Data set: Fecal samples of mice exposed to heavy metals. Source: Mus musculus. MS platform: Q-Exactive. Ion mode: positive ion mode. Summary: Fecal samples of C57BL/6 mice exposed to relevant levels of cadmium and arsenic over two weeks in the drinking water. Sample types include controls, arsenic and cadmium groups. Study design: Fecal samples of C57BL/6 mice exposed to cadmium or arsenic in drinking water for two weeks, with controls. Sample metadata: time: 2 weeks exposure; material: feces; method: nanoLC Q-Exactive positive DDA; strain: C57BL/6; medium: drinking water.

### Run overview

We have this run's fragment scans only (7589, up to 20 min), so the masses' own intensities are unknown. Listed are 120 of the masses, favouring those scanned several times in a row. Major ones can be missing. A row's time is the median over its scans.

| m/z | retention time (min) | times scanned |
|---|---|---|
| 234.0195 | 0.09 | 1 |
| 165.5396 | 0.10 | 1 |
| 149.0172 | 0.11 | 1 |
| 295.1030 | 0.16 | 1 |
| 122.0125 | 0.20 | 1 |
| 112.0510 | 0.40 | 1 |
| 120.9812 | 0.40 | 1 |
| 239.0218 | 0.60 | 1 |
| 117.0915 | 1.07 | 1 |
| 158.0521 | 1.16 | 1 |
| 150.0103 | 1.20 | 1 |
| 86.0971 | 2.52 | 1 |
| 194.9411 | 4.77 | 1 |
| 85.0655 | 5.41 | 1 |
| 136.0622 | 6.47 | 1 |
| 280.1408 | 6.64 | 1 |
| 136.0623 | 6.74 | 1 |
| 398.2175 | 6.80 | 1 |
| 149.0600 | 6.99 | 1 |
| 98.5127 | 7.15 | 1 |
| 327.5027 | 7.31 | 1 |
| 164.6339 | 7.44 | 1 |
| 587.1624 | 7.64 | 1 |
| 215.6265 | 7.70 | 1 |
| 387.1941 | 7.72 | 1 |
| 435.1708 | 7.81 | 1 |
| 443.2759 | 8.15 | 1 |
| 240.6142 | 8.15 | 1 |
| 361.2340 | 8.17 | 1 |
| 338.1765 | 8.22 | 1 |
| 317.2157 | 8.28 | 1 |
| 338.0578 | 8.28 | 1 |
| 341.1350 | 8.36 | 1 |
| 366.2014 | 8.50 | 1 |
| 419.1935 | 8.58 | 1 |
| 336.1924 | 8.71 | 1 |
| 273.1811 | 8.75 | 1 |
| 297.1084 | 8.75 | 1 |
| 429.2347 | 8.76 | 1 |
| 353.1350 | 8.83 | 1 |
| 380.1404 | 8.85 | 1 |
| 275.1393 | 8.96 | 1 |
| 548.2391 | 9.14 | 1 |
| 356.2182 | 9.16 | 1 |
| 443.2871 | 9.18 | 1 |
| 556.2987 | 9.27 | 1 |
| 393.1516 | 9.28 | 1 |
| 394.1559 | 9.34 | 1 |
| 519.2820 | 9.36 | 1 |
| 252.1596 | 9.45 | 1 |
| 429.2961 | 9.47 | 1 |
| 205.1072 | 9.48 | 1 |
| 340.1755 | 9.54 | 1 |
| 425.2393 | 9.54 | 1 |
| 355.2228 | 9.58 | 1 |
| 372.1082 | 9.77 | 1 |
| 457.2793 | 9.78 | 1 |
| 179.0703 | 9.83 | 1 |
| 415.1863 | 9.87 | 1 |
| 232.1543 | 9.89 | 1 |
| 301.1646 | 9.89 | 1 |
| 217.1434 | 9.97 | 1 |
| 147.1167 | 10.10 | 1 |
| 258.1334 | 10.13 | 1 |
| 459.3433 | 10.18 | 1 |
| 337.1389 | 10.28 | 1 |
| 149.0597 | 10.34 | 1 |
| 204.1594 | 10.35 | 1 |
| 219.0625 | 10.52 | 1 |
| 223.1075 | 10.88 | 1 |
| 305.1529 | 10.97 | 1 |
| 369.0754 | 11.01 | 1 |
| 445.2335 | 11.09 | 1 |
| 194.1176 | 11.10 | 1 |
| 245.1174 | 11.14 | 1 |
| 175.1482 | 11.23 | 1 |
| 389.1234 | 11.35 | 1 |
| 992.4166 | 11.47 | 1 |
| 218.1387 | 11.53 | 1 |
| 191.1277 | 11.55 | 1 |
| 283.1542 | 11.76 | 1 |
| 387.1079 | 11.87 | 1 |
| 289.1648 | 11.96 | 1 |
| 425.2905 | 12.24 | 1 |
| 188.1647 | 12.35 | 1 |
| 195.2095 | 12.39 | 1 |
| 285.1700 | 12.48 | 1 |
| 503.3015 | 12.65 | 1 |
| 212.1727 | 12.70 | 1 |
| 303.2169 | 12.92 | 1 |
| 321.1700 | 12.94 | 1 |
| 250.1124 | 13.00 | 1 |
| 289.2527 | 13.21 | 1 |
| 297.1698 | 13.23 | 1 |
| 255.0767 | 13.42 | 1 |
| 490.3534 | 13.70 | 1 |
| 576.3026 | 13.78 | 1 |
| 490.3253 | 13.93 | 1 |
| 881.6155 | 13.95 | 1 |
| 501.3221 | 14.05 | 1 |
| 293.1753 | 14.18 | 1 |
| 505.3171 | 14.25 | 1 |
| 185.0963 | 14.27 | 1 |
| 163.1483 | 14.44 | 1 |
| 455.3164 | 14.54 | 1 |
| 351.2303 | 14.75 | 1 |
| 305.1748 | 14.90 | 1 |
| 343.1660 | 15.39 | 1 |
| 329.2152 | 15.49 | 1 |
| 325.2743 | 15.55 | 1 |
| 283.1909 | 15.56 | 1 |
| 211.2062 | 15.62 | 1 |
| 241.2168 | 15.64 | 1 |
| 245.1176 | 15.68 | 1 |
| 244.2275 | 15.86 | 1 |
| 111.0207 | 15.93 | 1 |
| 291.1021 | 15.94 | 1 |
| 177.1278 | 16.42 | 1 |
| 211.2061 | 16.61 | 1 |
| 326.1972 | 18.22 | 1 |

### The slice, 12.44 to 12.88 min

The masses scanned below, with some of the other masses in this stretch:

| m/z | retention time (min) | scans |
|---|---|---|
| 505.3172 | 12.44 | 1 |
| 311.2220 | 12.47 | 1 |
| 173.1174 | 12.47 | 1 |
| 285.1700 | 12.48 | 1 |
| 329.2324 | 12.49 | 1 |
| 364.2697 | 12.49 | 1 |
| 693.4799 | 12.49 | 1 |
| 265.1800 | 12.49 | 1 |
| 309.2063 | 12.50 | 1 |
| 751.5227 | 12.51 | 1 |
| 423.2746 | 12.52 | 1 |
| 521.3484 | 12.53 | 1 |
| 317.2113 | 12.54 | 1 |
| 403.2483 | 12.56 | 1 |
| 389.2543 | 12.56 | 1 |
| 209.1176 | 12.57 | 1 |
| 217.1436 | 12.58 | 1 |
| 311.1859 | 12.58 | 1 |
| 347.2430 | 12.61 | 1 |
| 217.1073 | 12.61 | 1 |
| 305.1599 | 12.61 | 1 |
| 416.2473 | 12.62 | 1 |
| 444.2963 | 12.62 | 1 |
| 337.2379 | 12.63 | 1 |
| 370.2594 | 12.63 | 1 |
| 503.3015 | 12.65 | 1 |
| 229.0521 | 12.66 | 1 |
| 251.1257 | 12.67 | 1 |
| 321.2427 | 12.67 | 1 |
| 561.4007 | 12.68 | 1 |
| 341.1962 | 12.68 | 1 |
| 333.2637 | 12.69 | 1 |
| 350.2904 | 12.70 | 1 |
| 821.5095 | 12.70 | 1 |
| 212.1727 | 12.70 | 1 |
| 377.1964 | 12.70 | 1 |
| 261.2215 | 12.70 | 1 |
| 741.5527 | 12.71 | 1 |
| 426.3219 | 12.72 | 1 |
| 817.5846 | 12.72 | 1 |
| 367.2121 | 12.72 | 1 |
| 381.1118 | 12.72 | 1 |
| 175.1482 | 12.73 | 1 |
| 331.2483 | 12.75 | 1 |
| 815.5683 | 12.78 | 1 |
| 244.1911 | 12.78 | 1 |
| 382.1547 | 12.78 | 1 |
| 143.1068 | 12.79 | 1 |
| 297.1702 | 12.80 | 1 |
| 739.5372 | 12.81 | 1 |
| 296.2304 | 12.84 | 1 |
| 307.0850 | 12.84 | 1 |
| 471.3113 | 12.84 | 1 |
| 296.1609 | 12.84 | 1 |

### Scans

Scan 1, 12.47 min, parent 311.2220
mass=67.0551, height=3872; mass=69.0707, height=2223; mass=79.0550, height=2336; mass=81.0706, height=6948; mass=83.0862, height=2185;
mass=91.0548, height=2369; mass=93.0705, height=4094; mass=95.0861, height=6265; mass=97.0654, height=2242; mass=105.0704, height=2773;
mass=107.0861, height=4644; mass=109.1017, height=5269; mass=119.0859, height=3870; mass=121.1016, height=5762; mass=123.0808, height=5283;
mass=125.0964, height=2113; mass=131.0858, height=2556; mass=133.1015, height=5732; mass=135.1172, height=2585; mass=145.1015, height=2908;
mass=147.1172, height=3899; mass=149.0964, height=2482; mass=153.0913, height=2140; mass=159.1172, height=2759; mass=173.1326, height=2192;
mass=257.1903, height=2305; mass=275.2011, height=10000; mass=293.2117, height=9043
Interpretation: Composition C18H31O4+; not identified further. (p = 1.00).
Fragment ions: m/z 67.0551 C5H7+; m/z 69.0707 C5H9+; m/z 79.0550 C6H7+; m/z 81.0706 C6H9+; m/z 83.0862 C6H11+; m/z 91.0548 C7H7+; m/z 93.0705 C7H9+; m/z 95.0861 C7H11+; m/z 97.0654 C6H9O+; m/z 105.0704 C8H9+; m/z 107.0861 C8H11+; m/z 109.1017 C8H13+; m/z 119.0859 C9H11+; m/z 121.1016 C9H13+; m/z 123.0808 C8H11O+; m/z 125.0964 C8H13O+; m/z 131.0858 C10H11+; m/z 133.1015 C10H13+; m/z 135.1172 C10H15+; m/z 145.1015 C11H13+; m/z 147.1172 C11H15+; m/z 149.0964 C10H13O+; m/z 153.0913 C9H13O2+; m/z 159.1172 C12H15+; m/z 257.1903 C18H25O+ (loss of 3 H2O); m/z 275.2011 C18H27O2+ (loss of 2 H2O); m/z 293.2117 C18H29O3+ (loss of H2O)

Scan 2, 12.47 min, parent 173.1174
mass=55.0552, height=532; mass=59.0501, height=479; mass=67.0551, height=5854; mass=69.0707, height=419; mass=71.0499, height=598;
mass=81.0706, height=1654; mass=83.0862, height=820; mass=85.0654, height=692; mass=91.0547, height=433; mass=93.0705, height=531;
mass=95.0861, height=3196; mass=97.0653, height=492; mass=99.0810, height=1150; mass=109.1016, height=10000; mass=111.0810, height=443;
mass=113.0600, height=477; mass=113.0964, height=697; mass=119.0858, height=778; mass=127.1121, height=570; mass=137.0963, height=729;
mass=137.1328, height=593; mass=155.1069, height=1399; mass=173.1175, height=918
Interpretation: Level 3: related to FA 9:2, with +H2O (+18.0106 Da). That gives C9H17O3+. Probably water added: a hydrated form, or a less dehydrated ion of the same compound; the site is not known. The link is tentative.
Fragment ions: m/z 55.0552 C4H7+; m/z 59.0501 C3H7O+; m/z 67.0551 C5H7+; m/z 69.0707 C5H9+; m/z 71.0499 C4H7O+; m/z 81.0706 C6H9+ (loss of C3H8O3); m/z 83.0862 C6H11+ (loss of C3H6O3); m/z 85.0654 C5H9O+ (loss of C4H8O2); m/z 91.0547 C7H7+; m/z 93.0705 C7H9+; m/z 95.0861 C7H11+ (loss of C2H6O3); m/z 97.0653 C6H9O+ (loss of C3H8O2); m/z 99.0810 C6H11O+ (loss of C3H6O2); m/z 109.1016 C8H13+ (loss of CH2O2 + H2O); m/z 111.0810 C7H11O+ (loss of C2H6O2); m/z 113.0600 C6H9O2+ (loss of C3H8O); m/z 113.0964 C7H13O+ (loss of C2H4O2); m/z 119.0858 C9H11+ (loss of 3 H2O); m/z 127.1121 C8H15O+ (loss of CH2O2); m/z 137.0963 C9H13O+ (loss of 2 H2O); m/z 155.1069 C9H15O2+ (loss of H2O); m/z 173.1175 C9H17O3+ (precursor)

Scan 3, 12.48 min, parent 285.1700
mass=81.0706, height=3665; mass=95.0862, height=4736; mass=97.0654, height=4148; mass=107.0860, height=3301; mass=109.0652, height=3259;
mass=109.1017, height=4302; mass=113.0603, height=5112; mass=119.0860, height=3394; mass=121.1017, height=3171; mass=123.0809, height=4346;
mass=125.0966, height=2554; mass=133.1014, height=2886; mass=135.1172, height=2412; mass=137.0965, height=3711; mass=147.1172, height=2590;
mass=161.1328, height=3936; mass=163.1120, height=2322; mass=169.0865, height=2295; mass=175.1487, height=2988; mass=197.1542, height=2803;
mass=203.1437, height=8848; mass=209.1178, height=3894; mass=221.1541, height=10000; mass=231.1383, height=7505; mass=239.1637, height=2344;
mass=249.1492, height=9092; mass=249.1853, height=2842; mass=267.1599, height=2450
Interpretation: Composition C15H25O5+; not identified further. (p = 1.00).
Fragment ions: m/z 81.0706 C6H9+; m/z 95.0862 C7H11+; m/z 97.0654 C6H9O+; m/z 107.0860 C8H11+; m/z 109.0652 C7H9O+; m/z 109.1017 C8H13+; m/z 113.0603 C6H9O2+; m/z 119.0860 C9H11+; m/z 121.1017 C9H13+; m/z 123.0809 C8H11O+; m/z 125.0966 C8H13O+; m/z 133.1014 C10H13+; m/z 135.1172 C10H15+; m/z 137.0965 C9H13O+; m/z 147.1172 C11H15+; m/z 161.1328 C12H17+; m/z 163.1120 C11H15O+; m/z 169.0865 C9H13O3+; m/z 175.1487 C13H19+; m/z 197.1542 C12H21O2+ (loss of C3H4O3); m/z 203.1437 C14H19O+; m/z 209.1178 C12H17O3+ (loss of C3H8O2); m/z 221.1541 C14H21O2+ (loss of CH2O2 + H2O); m/z 231.1383 C15H19O2+ (loss of 3 H2O); m/z 249.1492 C15H21O3+ (loss of 2 H2O); m/z 267.1599 C15H23O4+ (loss of H2O)

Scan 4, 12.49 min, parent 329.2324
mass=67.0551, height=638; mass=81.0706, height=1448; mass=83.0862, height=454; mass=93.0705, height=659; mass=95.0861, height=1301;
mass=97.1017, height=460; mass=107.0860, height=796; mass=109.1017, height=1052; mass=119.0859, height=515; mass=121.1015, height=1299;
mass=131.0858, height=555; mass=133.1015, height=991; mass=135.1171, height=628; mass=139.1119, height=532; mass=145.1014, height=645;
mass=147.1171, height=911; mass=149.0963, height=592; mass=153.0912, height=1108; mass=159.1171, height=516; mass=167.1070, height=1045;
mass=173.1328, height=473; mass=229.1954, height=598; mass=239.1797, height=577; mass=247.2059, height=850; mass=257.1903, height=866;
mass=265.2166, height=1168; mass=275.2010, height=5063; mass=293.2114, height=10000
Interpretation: Composition C18H33O5+; not identified further. (p = 1.00).
Fragment ions: m/z 67.0551 C5H7+; m/z 81.0706 C6H9+; m/z 83.0862 C6H11+; m/z 93.0705 C7H9+; m/z 95.0861 C7H11+; m/z 97.1017 C7H13+; m/z 107.0860 C8H11+; m/z 109.1017 C8H13+; m/z 119.0859 C9H11+; m/z 121.1015 C9H13+; m/z 131.0858 C10H11+; m/z 133.1015 C10H13+; m/z 135.1171 C10H15+; m/z 139.1119 C9H15O+; m/z 145.1014 C11H13+; m/z 147.1171 C11H15+; m/z 149.0963 C10H13O+; m/z 153.0912 C9H13O2+; m/z 159.1171 C12H15+; m/z 167.1070 C10H15O2+; m/z 173.1328 C13H17+; m/z 229.1954 C17H25+; m/z 239.1797 C18H23+; m/z 247.2059 C17H27O+; m/z 257.1903 C18H25O+; m/z 265.2166 C17H29O2+ (loss of CH2O2 + H2O); m/z 275.2010 C18H27O2+ (loss of 3 H2O); m/z 293.2114 C18H29O3+ (loss of 2 H2O)

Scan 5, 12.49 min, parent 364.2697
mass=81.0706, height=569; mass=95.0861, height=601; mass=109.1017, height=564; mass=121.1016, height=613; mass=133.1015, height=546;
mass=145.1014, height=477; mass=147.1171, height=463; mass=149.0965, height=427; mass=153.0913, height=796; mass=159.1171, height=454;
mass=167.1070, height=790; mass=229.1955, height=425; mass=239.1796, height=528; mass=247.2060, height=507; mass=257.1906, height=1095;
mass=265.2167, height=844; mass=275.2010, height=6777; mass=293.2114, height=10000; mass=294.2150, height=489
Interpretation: Likely formula C18H34O6 ([M+NH4]+, ion C18H38NO6+). (p = 0.96).
Fragment ions: m/z 81.0706 C6H9+; m/z 95.0861 C7H11+; m/z 109.1017 C8H13+; m/z 121.1016 C9H13+; m/z 133.1015 C10H13+; m/z 145.1014 C11H13+; m/z 147.1171 C11H15+; m/z 149.0965 C10H13O+; m/z 153.0913 C9H13O2+; m/z 159.1171 C12H15+; m/z 167.1070 C10H15O2+; m/z 229.1955 C17H25+; m/z 247.2060 C17H27O+; m/z 265.2167 C17H29O2+; m/z 275.2010 C18H27O2+; m/z 293.2114 C18H29O3+
Ranked candidates for C18H34O6 [M+NH4]+: Phloionic acid, O=C(O)CCCCCCCC(O)C(O)CCCCCCCC(=O)O 46%; something else 54%

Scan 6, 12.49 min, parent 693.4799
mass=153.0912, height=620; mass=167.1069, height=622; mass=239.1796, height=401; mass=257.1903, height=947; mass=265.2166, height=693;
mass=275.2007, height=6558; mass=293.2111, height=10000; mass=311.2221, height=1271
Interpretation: Elutes with scan 5, and together they fit one molecule, C18H34O6, as [M+NH4]+ there and [2M+H]+ here. So this ion is probably C36H69O12+.
Fragment ions: m/z 153.0912 C9H13O2+; m/z 167.1069 C10H15O2+; m/z 239.1796 C18H23+; m/z 257.1903 C18H25O+; m/z 265.2166 C17H29O2+; m/z 275.2007 C18H27O2+; m/z 293.2111 C18H29O3+; m/z 311.2221 C18H31O4+
Ranked candidates for C18H34O6 [2M+H]+: Phloionic acid, O=C(O)CCCCCCCC(O)C(O)CCCCCCCC(=O)O 20%; something else 80%

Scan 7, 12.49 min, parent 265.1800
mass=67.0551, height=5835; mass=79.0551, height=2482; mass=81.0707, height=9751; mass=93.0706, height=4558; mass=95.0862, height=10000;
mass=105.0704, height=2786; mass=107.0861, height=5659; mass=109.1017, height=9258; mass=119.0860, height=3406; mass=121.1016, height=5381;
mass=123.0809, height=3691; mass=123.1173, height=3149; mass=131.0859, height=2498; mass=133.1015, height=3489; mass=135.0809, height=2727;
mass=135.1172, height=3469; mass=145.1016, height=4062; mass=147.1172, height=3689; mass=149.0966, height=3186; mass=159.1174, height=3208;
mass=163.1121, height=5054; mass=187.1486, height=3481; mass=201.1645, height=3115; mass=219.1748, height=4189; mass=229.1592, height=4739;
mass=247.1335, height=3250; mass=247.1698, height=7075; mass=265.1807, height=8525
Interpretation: Composition C16H25O3+; not identified further. (p = 0.99).
Fragment ions: m/z 67.0551 C5H7+; m/z 79.0551 C6H7+; m/z 81.0707 C6H9+; m/z 93.0706 C7H9+; m/z 95.0862 C7H11+; m/z 105.0704 C8H9+; m/z 107.0861 C8H11+; m/z 109.1017 C8H13+; m/z 119.0860 C9H11+; m/z 121.1016 C9H13+; m/z 123.0809 C8H11O+; m/z 123.1173 C9H15+; m/z 131.0859 C10H11+; m/z 133.1015 C10H13+; m/z 135.0809 C9H11O+; m/z 135.1172 C10H15+; m/z 145.1016 C11H13+; m/z 147.1172 C11H15+; m/z 149.0966 C10H13O+; m/z 159.1174 C12H15+; m/z 163.1121 C11H15O+; m/z 187.1486 C14H19+ (loss of C2H6O3); m/z 201.1645 C15H21+ (loss of CH2O2 + H2O); m/z 219.1748 C15H23O+ (loss of CH2O2); m/z 229.1592 C16H21O+ (loss of 2 H2O); m/z 247.1698 C16H23O2+ (loss of H2O); m/z 265.1807 C16H25O3+ (precursor)

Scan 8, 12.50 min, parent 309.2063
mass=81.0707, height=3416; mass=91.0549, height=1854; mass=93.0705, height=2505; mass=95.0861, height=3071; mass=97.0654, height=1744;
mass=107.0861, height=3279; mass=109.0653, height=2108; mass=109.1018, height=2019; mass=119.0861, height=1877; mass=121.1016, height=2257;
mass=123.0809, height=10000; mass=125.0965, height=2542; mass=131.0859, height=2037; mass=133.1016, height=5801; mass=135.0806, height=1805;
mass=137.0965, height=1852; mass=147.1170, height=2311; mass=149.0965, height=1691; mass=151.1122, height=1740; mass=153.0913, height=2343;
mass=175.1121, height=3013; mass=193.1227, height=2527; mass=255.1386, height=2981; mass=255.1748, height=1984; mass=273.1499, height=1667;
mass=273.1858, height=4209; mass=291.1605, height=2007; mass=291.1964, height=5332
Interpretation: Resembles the [M+H-2H2O]+ spectrum of FA 18:2;O3 (m/z 293.2111); the precursor differs by +O. Ion formula C18H29O4+. The formula is firmer than the structure.
Fragment ions: m/z 81.0707 C6H9+; m/z 91.0549 C7H7+; m/z 93.0705 C7H9+; m/z 95.0861 C7H11+; m/z 97.0654 C6H9O+; m/z 107.0861 C8H11+; m/z 109.0653 C7H9O+; m/z 109.1018 C8H13+; m/z 119.0861 C9H11+; m/z 121.1016 C9H13+; m/z 123.0809 C8H11O+; m/z 125.0965 C8H13O+; m/z 131.0859 C10H11+; m/z 133.1016 C10H13+; m/z 135.0806 C9H11O+; m/z 137.0965 C9H13O+; m/z 147.1170 C11H15+; m/z 149.0965 C10H13O+; m/z 151.1122 C10H15O+; m/z 153.0913 C9H13O2+; m/z 175.1121 C12H15O+; m/z 255.1748 C18H23O+ (loss of 3 H2O); m/z 273.1858 C18H25O2+ (loss of 2 H2O); m/z 291.1964 C18H27O3+ (loss of H2O)

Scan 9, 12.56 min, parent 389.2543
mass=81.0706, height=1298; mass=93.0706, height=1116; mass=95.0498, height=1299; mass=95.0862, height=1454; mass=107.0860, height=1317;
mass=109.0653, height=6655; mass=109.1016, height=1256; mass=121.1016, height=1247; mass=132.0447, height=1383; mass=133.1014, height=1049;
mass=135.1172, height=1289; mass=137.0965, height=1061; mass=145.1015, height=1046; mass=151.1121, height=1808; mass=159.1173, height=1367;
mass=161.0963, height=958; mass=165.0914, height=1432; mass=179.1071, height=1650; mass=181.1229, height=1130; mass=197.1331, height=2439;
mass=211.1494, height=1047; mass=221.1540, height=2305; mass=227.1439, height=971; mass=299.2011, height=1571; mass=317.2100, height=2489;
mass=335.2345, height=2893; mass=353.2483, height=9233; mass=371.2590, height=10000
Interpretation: Low-mass fragments fit 159.1173 C12H15+, 145.1015 C11H13+, 135.1172 C10H15+, 133.1014 C10H13+, 121.1016 C9H13+, 109.1016 C8H13+, 109.0653 C7H9O+, 107.0860 C8H11+, 95.0862 C7H11+, 95.0498 C6H7O+, 93.0706 C7H9+, 81.0706 C6H9+.

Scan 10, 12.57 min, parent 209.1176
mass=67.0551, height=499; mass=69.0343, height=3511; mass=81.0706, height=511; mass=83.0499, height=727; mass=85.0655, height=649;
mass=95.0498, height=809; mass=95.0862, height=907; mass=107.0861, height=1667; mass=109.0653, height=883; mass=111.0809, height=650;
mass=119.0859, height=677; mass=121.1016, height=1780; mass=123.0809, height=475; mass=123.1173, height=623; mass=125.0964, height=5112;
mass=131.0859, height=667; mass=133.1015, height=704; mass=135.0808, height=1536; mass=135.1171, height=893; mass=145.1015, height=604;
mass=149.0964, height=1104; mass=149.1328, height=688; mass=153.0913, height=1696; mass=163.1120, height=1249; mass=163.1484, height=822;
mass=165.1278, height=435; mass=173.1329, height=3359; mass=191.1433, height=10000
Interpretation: Composition C12H17O3+; not identified further. (p = 1.00).
Fragment ions: m/z 67.0551 C5H7+; m/z 69.0343 C4H5O+; m/z 81.0706 C6H9+; m/z 83.0499 C5H7O+; m/z 85.0655 C5H9O+; m/z 95.0498 C6H7O+; m/z 95.0862 C7H11+; m/z 107.0861 C8H11+; m/z 109.0653 C7H9O+; m/z 111.0809 C7H11O+ (loss of C5H6O2); m/z 119.0859 C9H11+ (loss of C3H6O3); m/z 121.1016 C9H13+ (loss of C3H4O3); m/z 123.0809 C8H11O+ (loss of C4H6O2); m/z 123.1173 C9H15+ (loss of C3H2O3); m/z 125.0964 C8H13O+ (loss of C4H4O2); m/z 131.0859 C10H11+ (loss of C2H6O3); m/z 133.1015 C10H13+ (loss of C2H4O3); m/z 135.0808 C9H11O+ (loss of C3H6O2); m/z 135.1171 C10H15+ (loss of C2H2O3); m/z 145.1015 C11H13+ (loss of CH2O2 + H2O); m/z 149.0964 C10H13O+ (loss of C2H4O2); m/z 153.0913 C9H13O2+ (loss of C3H4O); m/z 163.1120 C11H15O+ (loss of CH2O2); m/z 165.1278 C11H17O+ (loss of CO2)

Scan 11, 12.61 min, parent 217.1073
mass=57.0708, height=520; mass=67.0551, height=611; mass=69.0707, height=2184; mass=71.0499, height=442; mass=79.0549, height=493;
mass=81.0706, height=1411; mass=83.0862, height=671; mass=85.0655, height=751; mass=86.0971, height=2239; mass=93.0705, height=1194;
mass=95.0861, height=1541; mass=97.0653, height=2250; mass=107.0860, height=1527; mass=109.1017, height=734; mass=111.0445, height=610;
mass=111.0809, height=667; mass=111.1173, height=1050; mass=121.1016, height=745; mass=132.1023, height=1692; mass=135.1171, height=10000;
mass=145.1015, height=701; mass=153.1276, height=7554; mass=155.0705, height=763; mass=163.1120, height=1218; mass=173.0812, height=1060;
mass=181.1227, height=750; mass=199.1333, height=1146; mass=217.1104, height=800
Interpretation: Low-mass fragments fit 111.1173 C8H15+, 111.0809 C7H11O+, 111.0445 C6H7O2+, 109.1017 C8H13+, 107.0860 C8H11+, 97.0653 C6H9O+, 95.0861 C7H11+, 93.0705 C7H9+, 86.0971 C5H12N+, 85.0655 C5H9O+, 83.0862 C6H11+, 81.0706 C6H9+, 69.0707 C5H9+, 67.0551 C5H7+, 57.0708 C4H9+.

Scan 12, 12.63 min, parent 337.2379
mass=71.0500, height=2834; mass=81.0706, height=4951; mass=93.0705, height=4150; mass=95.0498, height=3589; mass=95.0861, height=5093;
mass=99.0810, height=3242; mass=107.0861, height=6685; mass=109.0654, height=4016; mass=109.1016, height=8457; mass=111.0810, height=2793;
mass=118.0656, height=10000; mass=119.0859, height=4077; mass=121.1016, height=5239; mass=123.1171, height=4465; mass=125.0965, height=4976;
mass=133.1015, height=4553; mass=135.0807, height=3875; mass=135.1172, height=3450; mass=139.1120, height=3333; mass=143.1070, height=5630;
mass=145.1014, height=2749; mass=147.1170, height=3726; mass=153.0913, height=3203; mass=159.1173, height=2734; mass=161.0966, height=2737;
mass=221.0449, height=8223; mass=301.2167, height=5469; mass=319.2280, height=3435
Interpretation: Likely formula C20H32O4 ([M+H]+, ion C20H33O4+). (p = 0.84).
Fragment ions: m/z 71.0500 C4H7O+; m/z 81.0706 C6H9+; m/z 93.0705 C7H9+; m/z 95.0498 C6H7O+; m/z 95.0861 C7H11+; m/z 99.0810 C6H11O+; m/z 107.0861 C8H11+; m/z 109.0654 C7H9O+; m/z 109.1016 C8H13+; m/z 111.0810 C7H11O+; m/z 119.0859 C9H11+; m/z 121.1016 C9H13+; m/z 123.1171 C9H15+; m/z 125.0965 C8H13O+; m/z 133.1015 C10H13+; m/z 135.0807 C9H11O+; m/z 135.1172 C10H15+; m/z 139.1120 C9H15O+; m/z 143.1070 C8H15O2+; m/z 145.1014 C11H13+; m/z 147.1170 C11H15+; m/z 153.0913 C9H13O2+; m/z 159.1173 C12H15+; m/z 161.0966 C11H13O+; m/z 301.2167 C20H29O2+ (loss of 2 H2O); m/z 319.2280 C20H31O3+ (loss of H2O)
Ranked candidates for C20H32O4 [M+H]+: Mucorinic acid B, CC(=CCCC(C)=CC(=O)O)CC=CC1(C)CCC(C(C)(C)O)O1 21%; something else 79%

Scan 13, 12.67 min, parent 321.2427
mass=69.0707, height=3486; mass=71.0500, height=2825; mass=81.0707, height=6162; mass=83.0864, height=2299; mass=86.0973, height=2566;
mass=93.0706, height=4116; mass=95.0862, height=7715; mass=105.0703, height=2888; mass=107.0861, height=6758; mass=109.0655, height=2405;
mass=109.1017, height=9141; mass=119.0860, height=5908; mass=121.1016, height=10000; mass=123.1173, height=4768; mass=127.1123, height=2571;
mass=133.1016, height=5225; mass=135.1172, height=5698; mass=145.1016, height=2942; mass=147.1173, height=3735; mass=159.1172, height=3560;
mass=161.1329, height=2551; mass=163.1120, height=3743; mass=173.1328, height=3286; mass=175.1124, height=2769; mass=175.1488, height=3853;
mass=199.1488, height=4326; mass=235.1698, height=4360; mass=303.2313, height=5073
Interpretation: Low-mass fragments fit 173.1328 C13H17+, 161.1329 C12H17+, 159.1172 C12H15+, 147.1173 C11H15+, 145.1016 C11H13+, 135.1172 C10H15+, 133.1016 C10H13+, 127.1123 C8H15O+, 123.1173 C9H15+, 121.1016 C9H13+, 119.0860 C9H11+, 109.1017 C8H13+, 109.0655 C7H9O+, 107.0861 C8H11+, 105.0703 C8H9+, 95.0862 C7H11+, 93.0706 C7H9+, 86.0973 C5H12N+, 83.0864 C6H11+, 81.0707 C6H9+, 71.0500 C4H7O+, 69.0707 C5H9+.

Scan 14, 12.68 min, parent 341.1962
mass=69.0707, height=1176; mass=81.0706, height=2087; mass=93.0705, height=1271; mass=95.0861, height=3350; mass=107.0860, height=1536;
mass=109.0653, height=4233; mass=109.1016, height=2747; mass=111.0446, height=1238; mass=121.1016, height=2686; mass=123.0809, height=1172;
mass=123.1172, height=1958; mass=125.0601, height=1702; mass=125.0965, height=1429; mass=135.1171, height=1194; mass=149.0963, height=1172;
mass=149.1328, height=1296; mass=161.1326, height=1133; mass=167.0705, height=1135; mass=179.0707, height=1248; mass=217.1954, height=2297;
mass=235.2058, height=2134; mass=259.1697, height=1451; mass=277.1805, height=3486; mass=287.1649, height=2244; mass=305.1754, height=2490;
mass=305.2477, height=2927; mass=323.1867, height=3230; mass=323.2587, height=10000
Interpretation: Best ion formula, uncertain: C18H29O6+. (p = 0.78).
Fragment ions: m/z 69.0707 C5H9+; m/z 81.0706 C6H9+; m/z 93.0705 C7H9+; m/z 95.0861 C7H11+; m/z 107.0860 C8H11+; m/z 109.0653 C7H9O+; m/z 109.1016 C8H13+; m/z 111.0446 C6H7O2+; m/z 121.1016 C9H13+; m/z 123.0809 C8H11O+; m/z 123.1172 C9H15+; m/z 125.0601 C7H9O2+; m/z 125.0965 C8H13O+; m/z 135.1171 C10H15+; m/z 149.0963 C10H13O+; m/z 149.1328 C11H17+; m/z 161.1326 C12H17+; m/z 167.0705 C9H11O3+; m/z 179.0707 C10H11O3+; m/z 217.1954 C16H25+; m/z 235.2058 C16H27O+; m/z 259.1697 C17H23O2+; m/z 277.1805 C17H25O3+ (loss of CH2O2 + H2O); m/z 287.1649 C18H23O3+ (loss of 3 H2O); m/z 305.1754 C18H25O4+ (loss of 2 H2O); m/z 323.1867 C18H27O5+ (loss of H2O)

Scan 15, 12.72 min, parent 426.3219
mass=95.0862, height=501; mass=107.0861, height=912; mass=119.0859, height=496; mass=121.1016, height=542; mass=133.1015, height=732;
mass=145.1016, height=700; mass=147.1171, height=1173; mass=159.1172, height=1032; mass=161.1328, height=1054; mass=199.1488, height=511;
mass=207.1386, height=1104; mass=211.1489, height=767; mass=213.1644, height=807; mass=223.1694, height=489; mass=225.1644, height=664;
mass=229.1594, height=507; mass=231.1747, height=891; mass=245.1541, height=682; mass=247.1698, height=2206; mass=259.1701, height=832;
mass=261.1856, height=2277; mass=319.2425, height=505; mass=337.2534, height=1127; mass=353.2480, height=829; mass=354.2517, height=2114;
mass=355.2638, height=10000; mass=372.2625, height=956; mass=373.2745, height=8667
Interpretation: C24H40O5, [M+NH4]+: cholic acid or an isomer (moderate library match). CC(CCC(=O)O)C1CCC2C3C(O)CC4CC(O)CCC4(C)C3CC(O)C12C.
Fragment ions: m/z 95.0862 C7H11+; m/z 107.0861 C8H11+; m/z 119.0859 C9H11+; m/z 121.1016 C9H13+; m/z 133.1015 C10H13+; m/z 145.1016 C11H13+; m/z 147.1171 C11H15+; m/z 159.1172 C12H15+; m/z 161.1328 C12H17+; m/z 199.1488 C15H19+; m/z 207.1386 C13H19O2+; m/z 211.1489 C16H19+; m/z 213.1644 C16H21+; m/z 225.1644 C17H21+; m/z 337.2534 C24H33O+; m/z 355.2638 C24H35O2+; m/z 373.2745 C24H37O3+ (loss of 2 H2O + NH3)

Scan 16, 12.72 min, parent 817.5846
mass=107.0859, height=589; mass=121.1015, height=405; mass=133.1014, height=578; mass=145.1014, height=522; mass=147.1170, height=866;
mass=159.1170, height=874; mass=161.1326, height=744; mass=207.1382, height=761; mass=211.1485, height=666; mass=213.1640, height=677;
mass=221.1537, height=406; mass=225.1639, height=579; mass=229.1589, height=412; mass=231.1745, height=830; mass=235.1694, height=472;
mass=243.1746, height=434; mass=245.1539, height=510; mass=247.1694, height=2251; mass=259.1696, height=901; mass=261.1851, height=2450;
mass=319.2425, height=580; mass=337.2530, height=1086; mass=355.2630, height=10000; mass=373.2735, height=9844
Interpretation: Elutes with scan 15, and the two masses fit one molecule, C24H40O5, as [M+NH4]+ there and [2M+H]+ here. That would make the ion C48H81O10+.

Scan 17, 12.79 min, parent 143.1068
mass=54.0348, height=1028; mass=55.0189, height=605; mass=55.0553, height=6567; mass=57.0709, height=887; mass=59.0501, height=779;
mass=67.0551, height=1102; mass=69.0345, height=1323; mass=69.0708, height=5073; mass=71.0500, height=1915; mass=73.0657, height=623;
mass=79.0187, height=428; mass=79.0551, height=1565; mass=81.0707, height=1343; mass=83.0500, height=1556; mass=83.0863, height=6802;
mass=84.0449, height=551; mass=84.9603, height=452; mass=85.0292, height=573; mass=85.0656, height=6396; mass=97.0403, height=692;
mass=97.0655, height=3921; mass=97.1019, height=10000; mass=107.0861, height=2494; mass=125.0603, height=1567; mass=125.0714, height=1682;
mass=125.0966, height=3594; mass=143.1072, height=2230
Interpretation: Likely formula C8H14O2 ([M+H]+, ion C8H15O2+). (p = 0.83).
Fragment ions: m/z 55.0189 C3H3O+ (loss of C5H12O); m/z 55.0553 C4H7+ (loss of C4H8O2); m/z 57.0709 C4H9+ (loss of C4H6O2); m/z 59.0501 C3H7O+ (loss of C5H8O); m/z 67.0551 C5H7+ (loss of C3H8O2); m/z 69.0345 C4H5O+ (loss of C4H10O); m/z 69.0708 C5H9+ (loss of C3H6O2); m/z 71.0500 C4H7O+ (loss of C4H8O); m/z 73.0657 C4H9O+ (loss of C4H6O); m/z 79.0551 C6H7+; m/z 81.0707 C6H9+ (loss of C2H6O2); m/z 83.0500 C5H7O+ (loss of C3H8O); m/z 83.0863 C6H11+ (loss of C2H4O2); m/z 85.0292 C4H5O2+ (loss of C4H10); m/z 85.0656 C5H9O+ (loss of C3H6O); m/z 97.0655 C6H9O+ (loss of C2H6O); m/z 97.1019 C7H13+ (loss of CH2O2); m/z 107.0861 C8H11+ (loss of 2 H2O); m/z 125.0966 C8H13O+ (loss of H2O); m/z 143.1072 C8H15O2+ (precursor)

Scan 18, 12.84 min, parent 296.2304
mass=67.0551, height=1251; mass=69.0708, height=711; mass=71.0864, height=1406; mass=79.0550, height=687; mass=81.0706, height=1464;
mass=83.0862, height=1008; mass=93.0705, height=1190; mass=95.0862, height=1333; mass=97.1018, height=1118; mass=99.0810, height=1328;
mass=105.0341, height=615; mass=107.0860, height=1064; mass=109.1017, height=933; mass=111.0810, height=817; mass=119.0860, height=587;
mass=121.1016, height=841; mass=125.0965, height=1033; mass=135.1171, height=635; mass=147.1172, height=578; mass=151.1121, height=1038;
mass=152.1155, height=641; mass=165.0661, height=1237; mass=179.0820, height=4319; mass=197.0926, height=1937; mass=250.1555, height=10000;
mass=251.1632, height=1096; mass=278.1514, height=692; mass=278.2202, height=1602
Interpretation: Composition C18H31O3+; not identified further. What was isolated is the M+1 isotope of that ion.

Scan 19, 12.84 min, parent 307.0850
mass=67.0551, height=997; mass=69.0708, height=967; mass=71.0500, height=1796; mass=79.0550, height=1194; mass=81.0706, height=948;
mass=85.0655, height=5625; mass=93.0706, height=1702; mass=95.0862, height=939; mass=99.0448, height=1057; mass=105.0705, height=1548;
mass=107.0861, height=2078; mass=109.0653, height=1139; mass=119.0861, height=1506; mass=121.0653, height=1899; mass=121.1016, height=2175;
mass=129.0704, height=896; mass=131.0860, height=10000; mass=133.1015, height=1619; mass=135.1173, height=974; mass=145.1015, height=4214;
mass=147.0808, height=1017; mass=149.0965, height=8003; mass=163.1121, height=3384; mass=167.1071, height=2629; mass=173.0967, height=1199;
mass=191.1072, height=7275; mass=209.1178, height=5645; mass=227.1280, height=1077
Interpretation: Best ion formula, uncertain: C12H19O7S+. (p = 0.55).
Fragment ions: m/z 67.0551 C5H7+; m/z 69.0708 C5H9+; m/z 71.0500 C4H7O+; m/z 79.0550 C6H7+; m/z 81.0706 C6H9+; m/z 85.0655 C5H9O+; m/z 93.0706 C7H9+; m/z 95.0862 C7H11+; m/z 99.0448 C5H7O2+; m/z 105.0705 C8H9+; m/z 107.0861 C8H11+; m/z 109.0653 C7H9O+; m/z 119.0861 C9H11+; m/z 121.0653 C8H9O+; m/z 121.1016 C9H13+; m/z 129.0704 C10H9+; m/z 131.0860 C10H11+; m/z 133.1015 C10H13+; m/z 135.1173 C10H15+; m/z 145.1015 C11H13+; m/z 147.0808 C10H11O+; m/z 149.0965 C10H13O+; m/z 163.1121 C11H15O+; m/z 167.1071 C10H15O2+; m/z 209.1178 C12H17O3+ (loss of H2O4S); m/z 227.1280 C12H19O4+ (loss of SO3)
Ranked candidates for C12H18O7S [M+H]+: Sulfo jasmonate, O=C(O)CC1CCC(=O)C1CC=CCCOS(=O)(=O)O 24%; CC(C=CCC1C(=O)CCC1CC(=O)O)OS(=O)(=O)O 6%; something else 70%

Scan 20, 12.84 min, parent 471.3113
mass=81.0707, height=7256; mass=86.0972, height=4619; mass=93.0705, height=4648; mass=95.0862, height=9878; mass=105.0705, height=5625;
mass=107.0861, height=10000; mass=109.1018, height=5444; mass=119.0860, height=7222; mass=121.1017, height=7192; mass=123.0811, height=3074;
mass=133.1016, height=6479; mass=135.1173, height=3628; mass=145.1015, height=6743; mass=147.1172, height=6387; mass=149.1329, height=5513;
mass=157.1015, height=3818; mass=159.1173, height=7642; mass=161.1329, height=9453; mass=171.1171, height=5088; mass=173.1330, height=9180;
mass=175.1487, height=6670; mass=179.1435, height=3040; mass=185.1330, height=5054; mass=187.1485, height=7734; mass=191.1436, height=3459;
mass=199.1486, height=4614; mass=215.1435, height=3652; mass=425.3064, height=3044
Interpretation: Neutral losses: CH2O2 to 425.3064. Low-mass fragments fit 173.1330 C13H17+, 171.1171 C13H15+, 161.1329 C12H17+, 159.1173 C12H15+, 157.1015 C12H13+, 149.1329 C11H17+, 147.1172 C11H15+, 145.1015 C11H13+, 135.1173 C10H15+, 133.1016 C10H13+, 123.0811 C8H11O+, 121.1017 C9H13+, 119.0860 C9H11+, 109.1018 C8H13+, 107.0861 C8H11+, 105.0705 C8H9+, 95.0862 C7H11+, 93.0705 C7H9+, 86.0972 C5H12N+, 81.0707 C6H9+.

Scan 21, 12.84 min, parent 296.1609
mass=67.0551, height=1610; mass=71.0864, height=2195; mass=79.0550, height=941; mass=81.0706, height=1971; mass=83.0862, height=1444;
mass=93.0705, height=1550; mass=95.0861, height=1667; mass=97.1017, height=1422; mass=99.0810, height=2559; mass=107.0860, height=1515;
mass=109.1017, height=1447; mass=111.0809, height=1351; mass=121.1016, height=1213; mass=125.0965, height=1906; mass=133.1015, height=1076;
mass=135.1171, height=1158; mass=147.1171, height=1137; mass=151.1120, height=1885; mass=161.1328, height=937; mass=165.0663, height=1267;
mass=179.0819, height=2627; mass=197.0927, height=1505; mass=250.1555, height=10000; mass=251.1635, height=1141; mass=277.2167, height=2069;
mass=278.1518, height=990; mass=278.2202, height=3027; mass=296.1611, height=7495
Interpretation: Likely formula C14H21N3O4 ([M+H]+, ion C14H22N3O4+). (p = 0.86).
Fragment ions: m/z 67.0551 C5H7+; m/z 71.0864 C5H11+; m/z 79.0550 C6H7+; m/z 81.0706 C6H9+; m/z 83.0862 C6H11+; m/z 93.0705 C7H9+; m/z 95.0861 C7H11+; m/z 97.1017 C7H13+; m/z 99.0810 C6H11O+; m/z 107.0860 C8H11+; m/z 109.1017 C8H13+; m/z 111.0809 C7H11O+; m/z 121.1016 C9H13+; m/z 125.0965 C8H13O+; m/z 133.1015 C10H13+; m/z 135.1171 C10H15+; m/z 147.1171 C11H15+; m/z 151.1120 C10H15O+; m/z 161.1328 C12H17+; m/z 165.0663 C8H9N2O2+; m/z 179.0819 C9H11N2O2+; m/z 197.0927 C9H13N2O3+ (loss of C5H9NO); m/z 250.1555 C13H20N3O2+ (loss of CH2O2); m/z 251.1635 C13H21N3O2+•; m/z 278.1518 C14H20N3O3+ (loss of H2O); m/z 296.1611 C14H22N3O4+ (precursor)

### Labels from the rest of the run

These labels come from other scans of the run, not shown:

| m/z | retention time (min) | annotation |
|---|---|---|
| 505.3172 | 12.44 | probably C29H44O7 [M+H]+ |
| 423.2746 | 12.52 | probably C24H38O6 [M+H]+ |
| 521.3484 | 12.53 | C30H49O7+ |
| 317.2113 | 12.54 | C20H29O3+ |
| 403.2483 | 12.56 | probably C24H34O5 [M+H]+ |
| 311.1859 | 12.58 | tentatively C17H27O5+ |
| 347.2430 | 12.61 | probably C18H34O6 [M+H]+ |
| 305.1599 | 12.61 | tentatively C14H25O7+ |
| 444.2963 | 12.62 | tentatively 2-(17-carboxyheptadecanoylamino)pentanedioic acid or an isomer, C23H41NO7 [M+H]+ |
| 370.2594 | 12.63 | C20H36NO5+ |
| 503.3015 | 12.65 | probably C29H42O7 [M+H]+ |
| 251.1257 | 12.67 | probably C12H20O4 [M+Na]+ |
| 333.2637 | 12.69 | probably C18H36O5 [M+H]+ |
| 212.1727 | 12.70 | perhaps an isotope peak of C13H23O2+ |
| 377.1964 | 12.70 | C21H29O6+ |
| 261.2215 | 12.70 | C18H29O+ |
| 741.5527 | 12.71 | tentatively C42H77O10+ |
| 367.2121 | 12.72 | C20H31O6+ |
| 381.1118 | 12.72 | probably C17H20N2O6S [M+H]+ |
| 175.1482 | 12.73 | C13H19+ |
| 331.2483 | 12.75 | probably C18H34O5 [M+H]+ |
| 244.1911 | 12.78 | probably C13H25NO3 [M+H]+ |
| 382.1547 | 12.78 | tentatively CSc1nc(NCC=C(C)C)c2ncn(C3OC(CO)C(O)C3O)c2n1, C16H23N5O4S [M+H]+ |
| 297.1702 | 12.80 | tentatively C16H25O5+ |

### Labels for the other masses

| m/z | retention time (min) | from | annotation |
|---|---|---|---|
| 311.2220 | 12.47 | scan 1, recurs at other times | C18H31O4+ (perhaps background, or a peak's tail) |
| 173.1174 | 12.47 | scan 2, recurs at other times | C9H17O3+ (perhaps background, or a peak's tail) |
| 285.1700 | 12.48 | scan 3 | C15H25O5+ |
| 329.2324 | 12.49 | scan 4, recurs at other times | C18H33O5+ (perhaps background, or a peak's tail) |
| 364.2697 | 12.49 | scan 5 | probably C18H34O6 [M+NH4]+ |
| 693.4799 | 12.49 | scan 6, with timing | probably [2M+H]+ of the molecule that gives 364.2697 (C18H34O6) |
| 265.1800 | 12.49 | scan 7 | C16H25O3+ |
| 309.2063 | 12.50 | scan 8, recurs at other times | C18H29O4+ (perhaps background, or a peak's tail) |
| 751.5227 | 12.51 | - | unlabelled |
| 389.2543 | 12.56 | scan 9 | unlabelled |
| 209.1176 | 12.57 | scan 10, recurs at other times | C12H17O3+ (perhaps background, or a peak's tail) |
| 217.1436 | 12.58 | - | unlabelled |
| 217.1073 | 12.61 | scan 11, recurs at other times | unlabelled (perhaps background, or a peak's tail) |
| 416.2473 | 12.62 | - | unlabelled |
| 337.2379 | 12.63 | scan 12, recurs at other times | probably C20H32O4 [M+H]+ (perhaps background, or a peak's tail) |
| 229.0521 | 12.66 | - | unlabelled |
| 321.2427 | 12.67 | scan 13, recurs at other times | unlabelled (perhaps background, or a peak's tail) |
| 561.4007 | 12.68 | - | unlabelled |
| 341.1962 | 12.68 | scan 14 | tentatively C18H29O6+ |
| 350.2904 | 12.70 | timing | probably [M+NH4]+ of the molecule that gives 333.2637 (C18H36O5) |
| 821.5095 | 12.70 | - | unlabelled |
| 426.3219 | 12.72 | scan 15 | tentatively cholic acid or an isomer, C24H40O5 [M+NH4]+ |
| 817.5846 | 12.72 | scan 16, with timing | probably [2M+H]+ of the molecule that gives 426.3219 (tentatively cholic acid or an isomer) |
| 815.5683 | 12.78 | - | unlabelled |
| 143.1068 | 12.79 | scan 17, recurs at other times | probably C8H14O2 [M+H]+ (perhaps background, or a peak's tail) |
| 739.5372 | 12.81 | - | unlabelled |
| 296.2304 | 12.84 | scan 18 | perhaps an isotope peak of C18H31O3+ |
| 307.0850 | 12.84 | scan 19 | tentatively C12H19O7S+ |
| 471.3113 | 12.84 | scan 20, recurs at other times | unlabelled (perhaps background, or a peak's tail) |
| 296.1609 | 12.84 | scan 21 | probably C14H21N3O4 [M+H]+ |

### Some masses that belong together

- At 12.49 min, 2 masses probably come from one molecule, C18H34O6: 364.2697 [M+NH4]+ and 693.4799 [2M+H]+.
- At 12.69 min, 2 masses probably come from one molecule, C18H36O5: 333.2637 [M+H]+ and 350.2904 [M+NH4]+.
- At 12.72 min, 2 masses probably come from one molecule, tentatively cholic acid or an isomer (C24H40O5): 426.3219 [M+NH4]+ and 817.5846 [2M+H]+.